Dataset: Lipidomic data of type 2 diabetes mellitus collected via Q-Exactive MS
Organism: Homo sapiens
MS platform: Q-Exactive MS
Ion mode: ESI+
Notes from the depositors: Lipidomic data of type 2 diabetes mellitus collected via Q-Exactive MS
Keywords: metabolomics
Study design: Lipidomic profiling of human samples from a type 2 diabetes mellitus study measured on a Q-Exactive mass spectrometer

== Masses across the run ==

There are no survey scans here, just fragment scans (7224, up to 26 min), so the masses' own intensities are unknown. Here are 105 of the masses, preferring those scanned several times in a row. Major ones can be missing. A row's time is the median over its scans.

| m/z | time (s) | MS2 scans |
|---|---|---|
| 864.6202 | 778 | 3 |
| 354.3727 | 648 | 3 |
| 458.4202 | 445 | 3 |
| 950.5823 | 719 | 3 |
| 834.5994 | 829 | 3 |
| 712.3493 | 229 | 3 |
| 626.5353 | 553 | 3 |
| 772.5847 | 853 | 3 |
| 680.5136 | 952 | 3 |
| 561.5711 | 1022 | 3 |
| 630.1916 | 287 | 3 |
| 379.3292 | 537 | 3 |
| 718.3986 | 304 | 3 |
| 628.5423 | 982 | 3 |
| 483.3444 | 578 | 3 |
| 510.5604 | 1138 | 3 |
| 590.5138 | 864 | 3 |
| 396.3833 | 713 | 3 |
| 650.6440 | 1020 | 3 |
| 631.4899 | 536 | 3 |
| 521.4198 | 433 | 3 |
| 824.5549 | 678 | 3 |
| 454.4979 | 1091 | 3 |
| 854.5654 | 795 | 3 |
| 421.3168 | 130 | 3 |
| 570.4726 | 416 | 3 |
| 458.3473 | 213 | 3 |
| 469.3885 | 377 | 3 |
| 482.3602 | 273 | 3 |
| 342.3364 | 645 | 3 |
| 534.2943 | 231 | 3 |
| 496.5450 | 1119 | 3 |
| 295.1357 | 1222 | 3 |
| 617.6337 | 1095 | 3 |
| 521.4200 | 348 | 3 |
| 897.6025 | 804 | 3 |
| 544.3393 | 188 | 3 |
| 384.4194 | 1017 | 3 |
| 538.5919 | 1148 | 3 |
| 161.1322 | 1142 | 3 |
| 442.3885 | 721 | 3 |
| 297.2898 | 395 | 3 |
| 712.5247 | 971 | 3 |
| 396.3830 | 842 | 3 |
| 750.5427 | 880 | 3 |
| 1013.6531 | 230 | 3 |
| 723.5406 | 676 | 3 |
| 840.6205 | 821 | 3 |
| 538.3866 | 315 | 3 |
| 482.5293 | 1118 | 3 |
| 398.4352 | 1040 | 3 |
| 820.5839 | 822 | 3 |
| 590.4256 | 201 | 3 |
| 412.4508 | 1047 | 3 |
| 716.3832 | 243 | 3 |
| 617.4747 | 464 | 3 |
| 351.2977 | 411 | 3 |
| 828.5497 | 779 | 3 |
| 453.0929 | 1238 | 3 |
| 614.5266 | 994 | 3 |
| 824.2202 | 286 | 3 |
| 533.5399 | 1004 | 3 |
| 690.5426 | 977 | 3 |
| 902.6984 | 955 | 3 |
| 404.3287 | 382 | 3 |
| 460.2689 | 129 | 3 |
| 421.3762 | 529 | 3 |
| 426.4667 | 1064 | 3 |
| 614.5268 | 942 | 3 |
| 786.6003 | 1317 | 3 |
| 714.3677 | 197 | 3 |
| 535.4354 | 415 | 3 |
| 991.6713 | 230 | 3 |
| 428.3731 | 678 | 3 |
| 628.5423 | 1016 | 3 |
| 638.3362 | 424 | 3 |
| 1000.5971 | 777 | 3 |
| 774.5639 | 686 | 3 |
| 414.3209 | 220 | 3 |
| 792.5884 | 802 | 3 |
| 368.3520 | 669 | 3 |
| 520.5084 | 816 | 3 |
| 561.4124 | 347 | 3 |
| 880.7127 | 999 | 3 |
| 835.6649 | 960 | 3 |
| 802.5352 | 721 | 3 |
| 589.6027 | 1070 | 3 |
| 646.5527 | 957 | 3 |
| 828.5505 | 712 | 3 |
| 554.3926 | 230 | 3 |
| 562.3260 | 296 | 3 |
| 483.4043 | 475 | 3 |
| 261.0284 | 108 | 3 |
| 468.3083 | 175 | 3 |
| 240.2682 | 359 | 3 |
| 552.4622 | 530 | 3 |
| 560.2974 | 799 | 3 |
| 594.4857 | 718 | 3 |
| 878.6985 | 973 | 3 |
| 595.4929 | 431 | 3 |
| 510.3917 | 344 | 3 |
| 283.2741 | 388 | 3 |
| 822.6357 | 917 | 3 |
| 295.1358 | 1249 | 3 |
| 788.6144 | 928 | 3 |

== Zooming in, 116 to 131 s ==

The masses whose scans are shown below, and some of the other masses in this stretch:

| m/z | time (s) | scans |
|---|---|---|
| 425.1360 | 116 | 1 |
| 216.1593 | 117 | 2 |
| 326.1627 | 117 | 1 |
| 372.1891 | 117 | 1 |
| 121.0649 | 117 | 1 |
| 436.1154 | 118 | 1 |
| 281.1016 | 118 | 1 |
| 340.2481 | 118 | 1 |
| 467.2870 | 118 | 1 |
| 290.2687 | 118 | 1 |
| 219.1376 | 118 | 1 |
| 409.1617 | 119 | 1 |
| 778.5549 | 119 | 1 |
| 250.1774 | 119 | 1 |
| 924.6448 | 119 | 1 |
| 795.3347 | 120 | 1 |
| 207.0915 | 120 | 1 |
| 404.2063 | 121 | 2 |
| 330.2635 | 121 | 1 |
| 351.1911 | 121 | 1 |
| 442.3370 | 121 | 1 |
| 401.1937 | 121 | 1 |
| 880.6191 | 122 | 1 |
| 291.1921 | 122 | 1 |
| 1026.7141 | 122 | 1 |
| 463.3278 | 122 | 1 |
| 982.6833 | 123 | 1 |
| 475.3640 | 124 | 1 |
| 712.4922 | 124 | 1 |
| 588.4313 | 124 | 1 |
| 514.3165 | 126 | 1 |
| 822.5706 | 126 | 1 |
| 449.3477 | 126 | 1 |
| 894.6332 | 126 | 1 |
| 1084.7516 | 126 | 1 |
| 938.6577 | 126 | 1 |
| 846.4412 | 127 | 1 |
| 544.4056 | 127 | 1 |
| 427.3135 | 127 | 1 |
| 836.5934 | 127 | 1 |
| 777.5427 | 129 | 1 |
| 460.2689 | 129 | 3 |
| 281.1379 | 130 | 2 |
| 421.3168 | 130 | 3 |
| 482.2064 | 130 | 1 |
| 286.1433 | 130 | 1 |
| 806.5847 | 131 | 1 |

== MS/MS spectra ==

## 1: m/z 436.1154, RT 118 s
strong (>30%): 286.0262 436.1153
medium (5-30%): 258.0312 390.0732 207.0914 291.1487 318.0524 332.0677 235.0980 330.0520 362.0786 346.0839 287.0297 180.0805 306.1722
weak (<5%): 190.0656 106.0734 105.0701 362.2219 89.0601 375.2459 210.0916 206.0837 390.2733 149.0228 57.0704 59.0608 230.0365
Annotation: Best ion formula, uncertain: C21H23ClNO7+.

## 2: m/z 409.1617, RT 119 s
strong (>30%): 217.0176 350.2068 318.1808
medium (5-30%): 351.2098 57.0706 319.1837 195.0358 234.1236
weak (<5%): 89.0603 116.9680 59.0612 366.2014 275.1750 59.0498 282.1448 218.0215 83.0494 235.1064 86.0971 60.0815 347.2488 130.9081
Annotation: The ion is C22H26NaO6+. Another ion of the same compound would help confirm this. Some main peaks are unassigned, so the spectrum may be mixed.

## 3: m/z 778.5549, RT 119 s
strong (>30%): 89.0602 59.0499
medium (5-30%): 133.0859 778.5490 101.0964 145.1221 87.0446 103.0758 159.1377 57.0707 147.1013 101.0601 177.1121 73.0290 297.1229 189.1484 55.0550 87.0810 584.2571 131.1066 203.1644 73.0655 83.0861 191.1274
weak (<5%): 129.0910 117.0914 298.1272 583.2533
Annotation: Fragments with one fitting formula: 145.1221 C8H17O2+, 133.0859 C6H13O3+, 131.1066 C7H15O2+, 103.0758 C5H11O2+, 101.0964 C6H13O+, 101.0601 C5H9O2+, 89.0602 C4H9O2+, 87.0810 C5H11O+, 87.0446 C4H7O2+, 83.0861 C6H11+, 73.0655 C4H9O+, 73.0290 C3H5O2+.

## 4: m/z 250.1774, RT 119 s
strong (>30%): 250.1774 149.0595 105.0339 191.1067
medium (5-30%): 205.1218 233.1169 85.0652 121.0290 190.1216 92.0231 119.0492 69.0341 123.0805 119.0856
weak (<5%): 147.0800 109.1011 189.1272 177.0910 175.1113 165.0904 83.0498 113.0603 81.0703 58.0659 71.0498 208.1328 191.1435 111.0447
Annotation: The ion is C13H25NNaO2+. Another ion of the same compound would help confirm this.

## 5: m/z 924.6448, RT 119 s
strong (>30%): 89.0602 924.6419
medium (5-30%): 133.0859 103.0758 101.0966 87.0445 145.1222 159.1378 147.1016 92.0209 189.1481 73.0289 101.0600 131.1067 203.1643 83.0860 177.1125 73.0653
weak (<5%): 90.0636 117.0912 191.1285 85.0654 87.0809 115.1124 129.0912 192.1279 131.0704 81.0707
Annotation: Best ion formula, uncertain: C44H94NO18+.
Peak assignments:
- 73.0289 = C3H5O2+
- 73.0653 = C4H9O+
- 83.0860 = C6H11+
- 87.0445 = C4H7O2+
- 89.0602 = C4H9O2+
- 101.0600 = C5H9O2+
- 101.0966 = C6H13O+
- 103.0758 = C5H11O2+
- 131.1067 = C7H15O2+
- 133.0859 = C6H13O3+
- 145.1222 = C8H17O2+
- 147.1016 = C7H15O3+
- 159.1378 = C9H19O2+
- 177.1125 = C8H17O4+
- 189.1481 = C10H21O3+
- 203.1643 = C11H23O3+
- 924.6419 = C44H94NO18+ precursor

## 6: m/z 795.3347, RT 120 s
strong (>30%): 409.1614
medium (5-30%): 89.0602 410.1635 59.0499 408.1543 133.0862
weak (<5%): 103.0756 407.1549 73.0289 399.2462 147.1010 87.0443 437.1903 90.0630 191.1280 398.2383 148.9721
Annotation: The ion is C44H52NaO12+.

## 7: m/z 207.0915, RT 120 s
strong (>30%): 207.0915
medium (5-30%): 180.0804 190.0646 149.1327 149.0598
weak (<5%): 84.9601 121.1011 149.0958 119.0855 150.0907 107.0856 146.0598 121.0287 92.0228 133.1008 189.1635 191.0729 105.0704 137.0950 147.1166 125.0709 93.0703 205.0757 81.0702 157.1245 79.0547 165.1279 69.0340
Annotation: Likely formula C14H10N2 ([M+H]+, ion C14H11N2+).

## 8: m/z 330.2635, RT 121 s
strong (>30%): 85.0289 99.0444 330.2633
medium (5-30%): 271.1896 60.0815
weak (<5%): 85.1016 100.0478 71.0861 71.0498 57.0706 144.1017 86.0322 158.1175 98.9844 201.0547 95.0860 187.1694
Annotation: Level 3: CAR 11:0 | C18H35NO4 | [M+H]+. Branching and the place of the chain on the backbone are not determined.
Peak assignments:
- 60.0815 = C3H10N+
- 85.0289 = C4H5O2+
- 99.0444 = C5H7O2+
- 330.2633 = C18H36NO4+ precursor

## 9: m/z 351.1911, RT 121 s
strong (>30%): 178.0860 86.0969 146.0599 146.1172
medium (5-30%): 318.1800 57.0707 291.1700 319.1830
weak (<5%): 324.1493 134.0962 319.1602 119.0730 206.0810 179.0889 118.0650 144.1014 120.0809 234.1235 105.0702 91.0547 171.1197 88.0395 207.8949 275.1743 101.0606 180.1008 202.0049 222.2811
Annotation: Likely formula C18H26N2O5 ([M+H]+, ion C18H27N2O5+). Likely class: Carboxylic acids and derivatives.
Peak assignments:
- 57.0707 = C4H9+
- 86.0969 = C5H12N+
- 134.0962 = C9H12N+
- 146.0599 = C9H8NO+
- 146.1172 = C7H16NO2+
- 178.0860 = C10H12NO2+
- 291.1700 = C16H23N2O3+ (loss of C2H4O2)

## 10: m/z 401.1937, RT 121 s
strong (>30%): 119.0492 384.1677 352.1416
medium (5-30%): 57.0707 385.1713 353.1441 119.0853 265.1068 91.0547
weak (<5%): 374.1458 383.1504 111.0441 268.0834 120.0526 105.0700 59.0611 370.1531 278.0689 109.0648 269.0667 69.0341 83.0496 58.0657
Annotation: Likely metal adduct ion.

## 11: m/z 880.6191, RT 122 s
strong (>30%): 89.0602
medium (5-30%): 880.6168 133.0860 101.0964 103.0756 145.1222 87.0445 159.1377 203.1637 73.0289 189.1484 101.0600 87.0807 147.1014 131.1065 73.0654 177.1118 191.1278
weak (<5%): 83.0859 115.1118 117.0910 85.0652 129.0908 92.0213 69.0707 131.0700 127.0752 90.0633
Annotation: Fragments with one fitting formula: 147.1014 C7H15O3+, 145.1222 C8H17O2+, 133.0860 C6H13O3+, 131.1065 C7H15O2+, 103.0756 C5H11O2+, 101.0964 C6H13O+, 101.0600 C5H9O2+, 89.0602 C4H9O2+, 87.0807 C5H11O+, 87.0445 C4H7O2+, 73.0654 C4H9O+, 73.0289 C3H5O2+.

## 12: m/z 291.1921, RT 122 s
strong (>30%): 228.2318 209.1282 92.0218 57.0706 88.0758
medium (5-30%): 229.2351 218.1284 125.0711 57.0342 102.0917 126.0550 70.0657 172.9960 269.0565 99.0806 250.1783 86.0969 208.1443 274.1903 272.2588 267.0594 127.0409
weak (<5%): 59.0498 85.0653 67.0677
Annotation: Fragments with one fitting formula: 102.0917 C5H12NO+, 99.0806 C6H11O+, 88.0758 C4H10NO+, 86.0969 C5H12N+, 70.0657 C4H8N+.

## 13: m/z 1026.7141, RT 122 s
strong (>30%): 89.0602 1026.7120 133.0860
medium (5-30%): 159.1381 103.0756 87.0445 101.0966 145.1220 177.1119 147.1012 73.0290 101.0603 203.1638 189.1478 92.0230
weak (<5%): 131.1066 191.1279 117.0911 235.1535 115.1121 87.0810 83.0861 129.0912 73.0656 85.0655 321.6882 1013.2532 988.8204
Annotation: Fragments with one fitting formula: 159.1381 C9H19O2+, 133.0860 C6H13O3+, 103.0756 C5H11O2+, 101.0966 C6H13O+, 101.0603 C5H9O2+, 89.0602 C4H9O2+, 87.0445 C4H7O2+, 73.0290 C3H5O2+.

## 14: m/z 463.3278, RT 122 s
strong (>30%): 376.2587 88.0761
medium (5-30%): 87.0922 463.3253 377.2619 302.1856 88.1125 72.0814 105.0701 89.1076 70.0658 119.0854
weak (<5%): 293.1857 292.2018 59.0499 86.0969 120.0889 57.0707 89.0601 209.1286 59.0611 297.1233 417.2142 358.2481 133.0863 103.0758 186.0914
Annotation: Fragments with one fitting formula: 119.0854 C9H11+, 105.0701 C8H9+, 89.1076 C4H13N2+, 88.1125 C5H14N+, 88.0761 C4H10NO+, 87.0922 C4H11N2+, 72.0814 C4H10N+, 70.0658 C4H8N+.

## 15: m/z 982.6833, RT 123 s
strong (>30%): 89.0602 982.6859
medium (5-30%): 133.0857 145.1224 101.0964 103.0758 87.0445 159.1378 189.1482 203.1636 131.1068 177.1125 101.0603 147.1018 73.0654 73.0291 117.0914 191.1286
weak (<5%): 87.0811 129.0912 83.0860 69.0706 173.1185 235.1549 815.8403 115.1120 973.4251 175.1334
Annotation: Fragments with one fitting formula: 147.1018 C7H15O3+, 145.1224 C8H17O2+, 131.1068 C7H15O2+, 117.0914 C6H13O2+, 103.0758 C5H11O2+, 101.0964 C6H13O+, 101.0603 C5H9O2+, 89.0602 C4H9O2+, 87.0445 C4H7O2+, 73.0654 C4H9O+.

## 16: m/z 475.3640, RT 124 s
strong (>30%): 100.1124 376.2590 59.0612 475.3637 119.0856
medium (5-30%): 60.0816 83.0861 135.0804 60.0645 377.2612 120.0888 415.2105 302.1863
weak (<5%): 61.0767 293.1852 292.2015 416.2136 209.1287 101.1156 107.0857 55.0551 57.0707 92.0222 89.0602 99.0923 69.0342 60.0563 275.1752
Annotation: Fragments with one fitting formula: 135.0804 C9H11O+, 119.0856 C9H11+, 100.1124 C6H14N+, 83.0861 C6H11+.

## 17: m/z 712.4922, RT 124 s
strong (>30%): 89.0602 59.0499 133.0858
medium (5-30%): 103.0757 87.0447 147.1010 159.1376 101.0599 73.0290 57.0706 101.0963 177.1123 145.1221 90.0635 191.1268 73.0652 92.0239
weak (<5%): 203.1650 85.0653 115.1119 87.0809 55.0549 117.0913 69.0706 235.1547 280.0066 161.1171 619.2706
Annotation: Fragments with one fitting formula: 145.1221 C8H17O2+, 133.0858 C6H13O3+, 103.0757 C5H11O2+, 101.0963 C6H13O+, 101.0599 C5H9O2+, 89.0602 C4H9O2+, 87.0447 C4H7O2+, 73.0652 C4H9O+, 73.0290 C3H5O2+.

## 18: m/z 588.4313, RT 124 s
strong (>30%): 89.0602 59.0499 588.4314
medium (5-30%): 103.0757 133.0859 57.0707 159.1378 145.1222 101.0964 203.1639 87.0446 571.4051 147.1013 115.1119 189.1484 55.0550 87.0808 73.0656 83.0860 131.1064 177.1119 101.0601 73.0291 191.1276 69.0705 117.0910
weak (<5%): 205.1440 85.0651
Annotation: Likely formula C28H58O11 ([M+NH4]+, ion C28H62NO11+). Likely class: Organooxygen compounds.
Structure candidates for C28H58O11 [M+NH4]+, most likely first:
- CCCCOCCOCCOCCOCCOCCOCCOCCOCCOCCOCCOCCCC, p=22%
- none of these, p=78%
Peak assignments:
- 55.0550 = C4H7+
- 57.0707 = C4H9+
- 59.0499 = C3H7O+
- 69.0705 = C5H9+
- 73.0291 = C3H5O2+
- 73.0656 = C4H9O+
- 83.0860 = C6H11+
- 87.0446 = C4H7O2+
- 87.0808 = C5H11O+
- 89.0602 = C4H9O2+
- 101.0601 = C5H9O2+
- 101.0964 = C6H13O+
- 103.0757 = C5H11O2+
- 115.1119 = C7H15O+
- 117.0910 = C6H13O2+
- 131.1064 = C7H15O2+
- 133.0859 = C6H13O3+
- 145.1222 = C8H17O2+
- 147.1013 = C7H15O3+
- 159.1378 = C9H19O2+
- 177.1119 = C8H17O4+
- 189.1484 = C10H21O3+
- 191.1276 = C9H19O4+
- 203.1639 = C11H23O3+
- 205.1440 = C10H21O4+
- 571.4051 = C28H59O11+ (loss of NH3)
- 588.4314 = C28H62NO11+ precursor

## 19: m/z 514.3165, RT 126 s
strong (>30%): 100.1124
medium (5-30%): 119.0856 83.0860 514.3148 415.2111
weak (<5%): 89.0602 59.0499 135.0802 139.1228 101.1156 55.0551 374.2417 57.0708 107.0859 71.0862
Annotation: Best ion formula, uncertain: C30H44NO6+.
Peak assignments:
- 83.0860 = C6H11+
- 100.1124 = C6H14N+
- 119.0856 = C9H11+
- 415.2111 = C24H31O6+ (loss of C6H13N)
- 514.3148 = C30H44NO6+ precursor

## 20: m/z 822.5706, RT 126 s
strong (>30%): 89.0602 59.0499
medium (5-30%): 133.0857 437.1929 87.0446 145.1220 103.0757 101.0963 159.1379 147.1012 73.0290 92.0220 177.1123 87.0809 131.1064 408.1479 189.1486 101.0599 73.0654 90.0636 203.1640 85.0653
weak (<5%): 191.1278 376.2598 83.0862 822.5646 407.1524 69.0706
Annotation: Fragments with one fitting formula: 159.1379 C9H19O2+, 133.0857 C6H13O3+, 103.0757 C5H11O2+, 101.0963 C6H13O+, 101.0599 C5H9O2+, 89.0602 C4H9O2+, 87.0809 C5H11O+, 87.0446 C4H7O2+, 85.0653 C5H9O+, 73.0654 C4H9O+, 73.0290 C3H5O2+.

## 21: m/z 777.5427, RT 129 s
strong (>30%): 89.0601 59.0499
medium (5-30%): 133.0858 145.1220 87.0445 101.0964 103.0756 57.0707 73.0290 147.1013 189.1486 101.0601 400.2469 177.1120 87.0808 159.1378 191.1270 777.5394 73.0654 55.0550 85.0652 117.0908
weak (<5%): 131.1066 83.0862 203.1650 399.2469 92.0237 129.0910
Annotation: Fragments with one fitting formula: 159.1378 C9H19O2+, 133.0858 C6H13O3+, 117.0908 C6H13O2+, 103.0756 C5H11O2+, 101.0964 C6H13O+, 101.0601 C5H9O2+, 89.0601 C4H9O2+, 87.0808 C5H11O+, 87.0445 C4H7O2+, 85.0652 C5H9O+, 73.0654 C4H9O+, 73.0290 C3H5O2+.

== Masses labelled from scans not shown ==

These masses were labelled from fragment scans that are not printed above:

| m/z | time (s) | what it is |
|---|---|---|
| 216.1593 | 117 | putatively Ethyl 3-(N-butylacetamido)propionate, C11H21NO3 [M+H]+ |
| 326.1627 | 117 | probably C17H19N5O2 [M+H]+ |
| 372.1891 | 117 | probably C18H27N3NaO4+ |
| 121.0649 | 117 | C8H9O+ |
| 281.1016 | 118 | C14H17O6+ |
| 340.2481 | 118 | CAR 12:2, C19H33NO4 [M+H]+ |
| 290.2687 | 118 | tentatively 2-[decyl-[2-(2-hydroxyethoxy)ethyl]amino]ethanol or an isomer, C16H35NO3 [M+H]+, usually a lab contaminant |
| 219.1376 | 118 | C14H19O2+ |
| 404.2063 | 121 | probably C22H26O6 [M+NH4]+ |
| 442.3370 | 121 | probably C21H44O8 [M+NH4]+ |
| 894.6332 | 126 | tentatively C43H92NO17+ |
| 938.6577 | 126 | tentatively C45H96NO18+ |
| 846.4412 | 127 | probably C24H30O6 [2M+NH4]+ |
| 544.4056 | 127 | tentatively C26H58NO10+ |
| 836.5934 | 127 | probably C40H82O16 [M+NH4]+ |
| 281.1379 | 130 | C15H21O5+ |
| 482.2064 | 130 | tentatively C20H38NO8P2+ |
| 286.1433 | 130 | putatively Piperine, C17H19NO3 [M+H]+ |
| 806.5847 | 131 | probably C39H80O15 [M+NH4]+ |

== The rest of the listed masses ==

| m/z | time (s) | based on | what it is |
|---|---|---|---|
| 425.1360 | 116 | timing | probably [M+K]+ of the molecule that gives 404.2063 (C22H26O6) |
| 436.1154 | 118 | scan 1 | tentatively C21H23ClNO7+ |
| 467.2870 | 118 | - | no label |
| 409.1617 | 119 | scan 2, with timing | probably [M+Na]+ of the molecule that gives 404.2063 (C22H26O6) |
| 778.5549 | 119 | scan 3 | no label |
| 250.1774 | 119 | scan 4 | probably C13H25NNaO2+ |
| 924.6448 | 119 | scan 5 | tentatively C44H94NO18+ |
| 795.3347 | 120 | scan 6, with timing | probably [2M+Na]+ of the molecule that gives 404.2063 (C22H26O6) |
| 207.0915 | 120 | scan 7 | probably C14H10N2 [M+H]+ |
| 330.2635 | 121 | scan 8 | CAR 11:0, C18H35NO4 [M+H]+ |
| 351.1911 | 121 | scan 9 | probably C18H26N2O5 [M+H]+ |
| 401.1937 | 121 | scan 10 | probably a metal adduct ion |
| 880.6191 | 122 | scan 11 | no label |
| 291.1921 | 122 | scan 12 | no label |
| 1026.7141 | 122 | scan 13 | no label |
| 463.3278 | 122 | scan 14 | no label |
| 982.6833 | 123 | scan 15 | no label |
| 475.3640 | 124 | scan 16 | no label |
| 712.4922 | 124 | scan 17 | no label |
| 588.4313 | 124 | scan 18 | probably C28H58O11 [M+NH4]+ |
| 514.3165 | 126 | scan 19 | tentatively C30H44NO6+ |
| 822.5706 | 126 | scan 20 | no label |
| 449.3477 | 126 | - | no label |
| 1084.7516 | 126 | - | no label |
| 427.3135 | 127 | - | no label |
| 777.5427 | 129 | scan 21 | no label |
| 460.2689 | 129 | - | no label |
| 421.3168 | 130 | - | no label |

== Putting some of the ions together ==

- At 121 s, 4 masses probably come from one molecule, C22H26O6: 404.2063 [M+NH4]+, 409.1617 [M+Na]+, 425.1360 [M+K]+ and 795.3347 [2M+Na]+.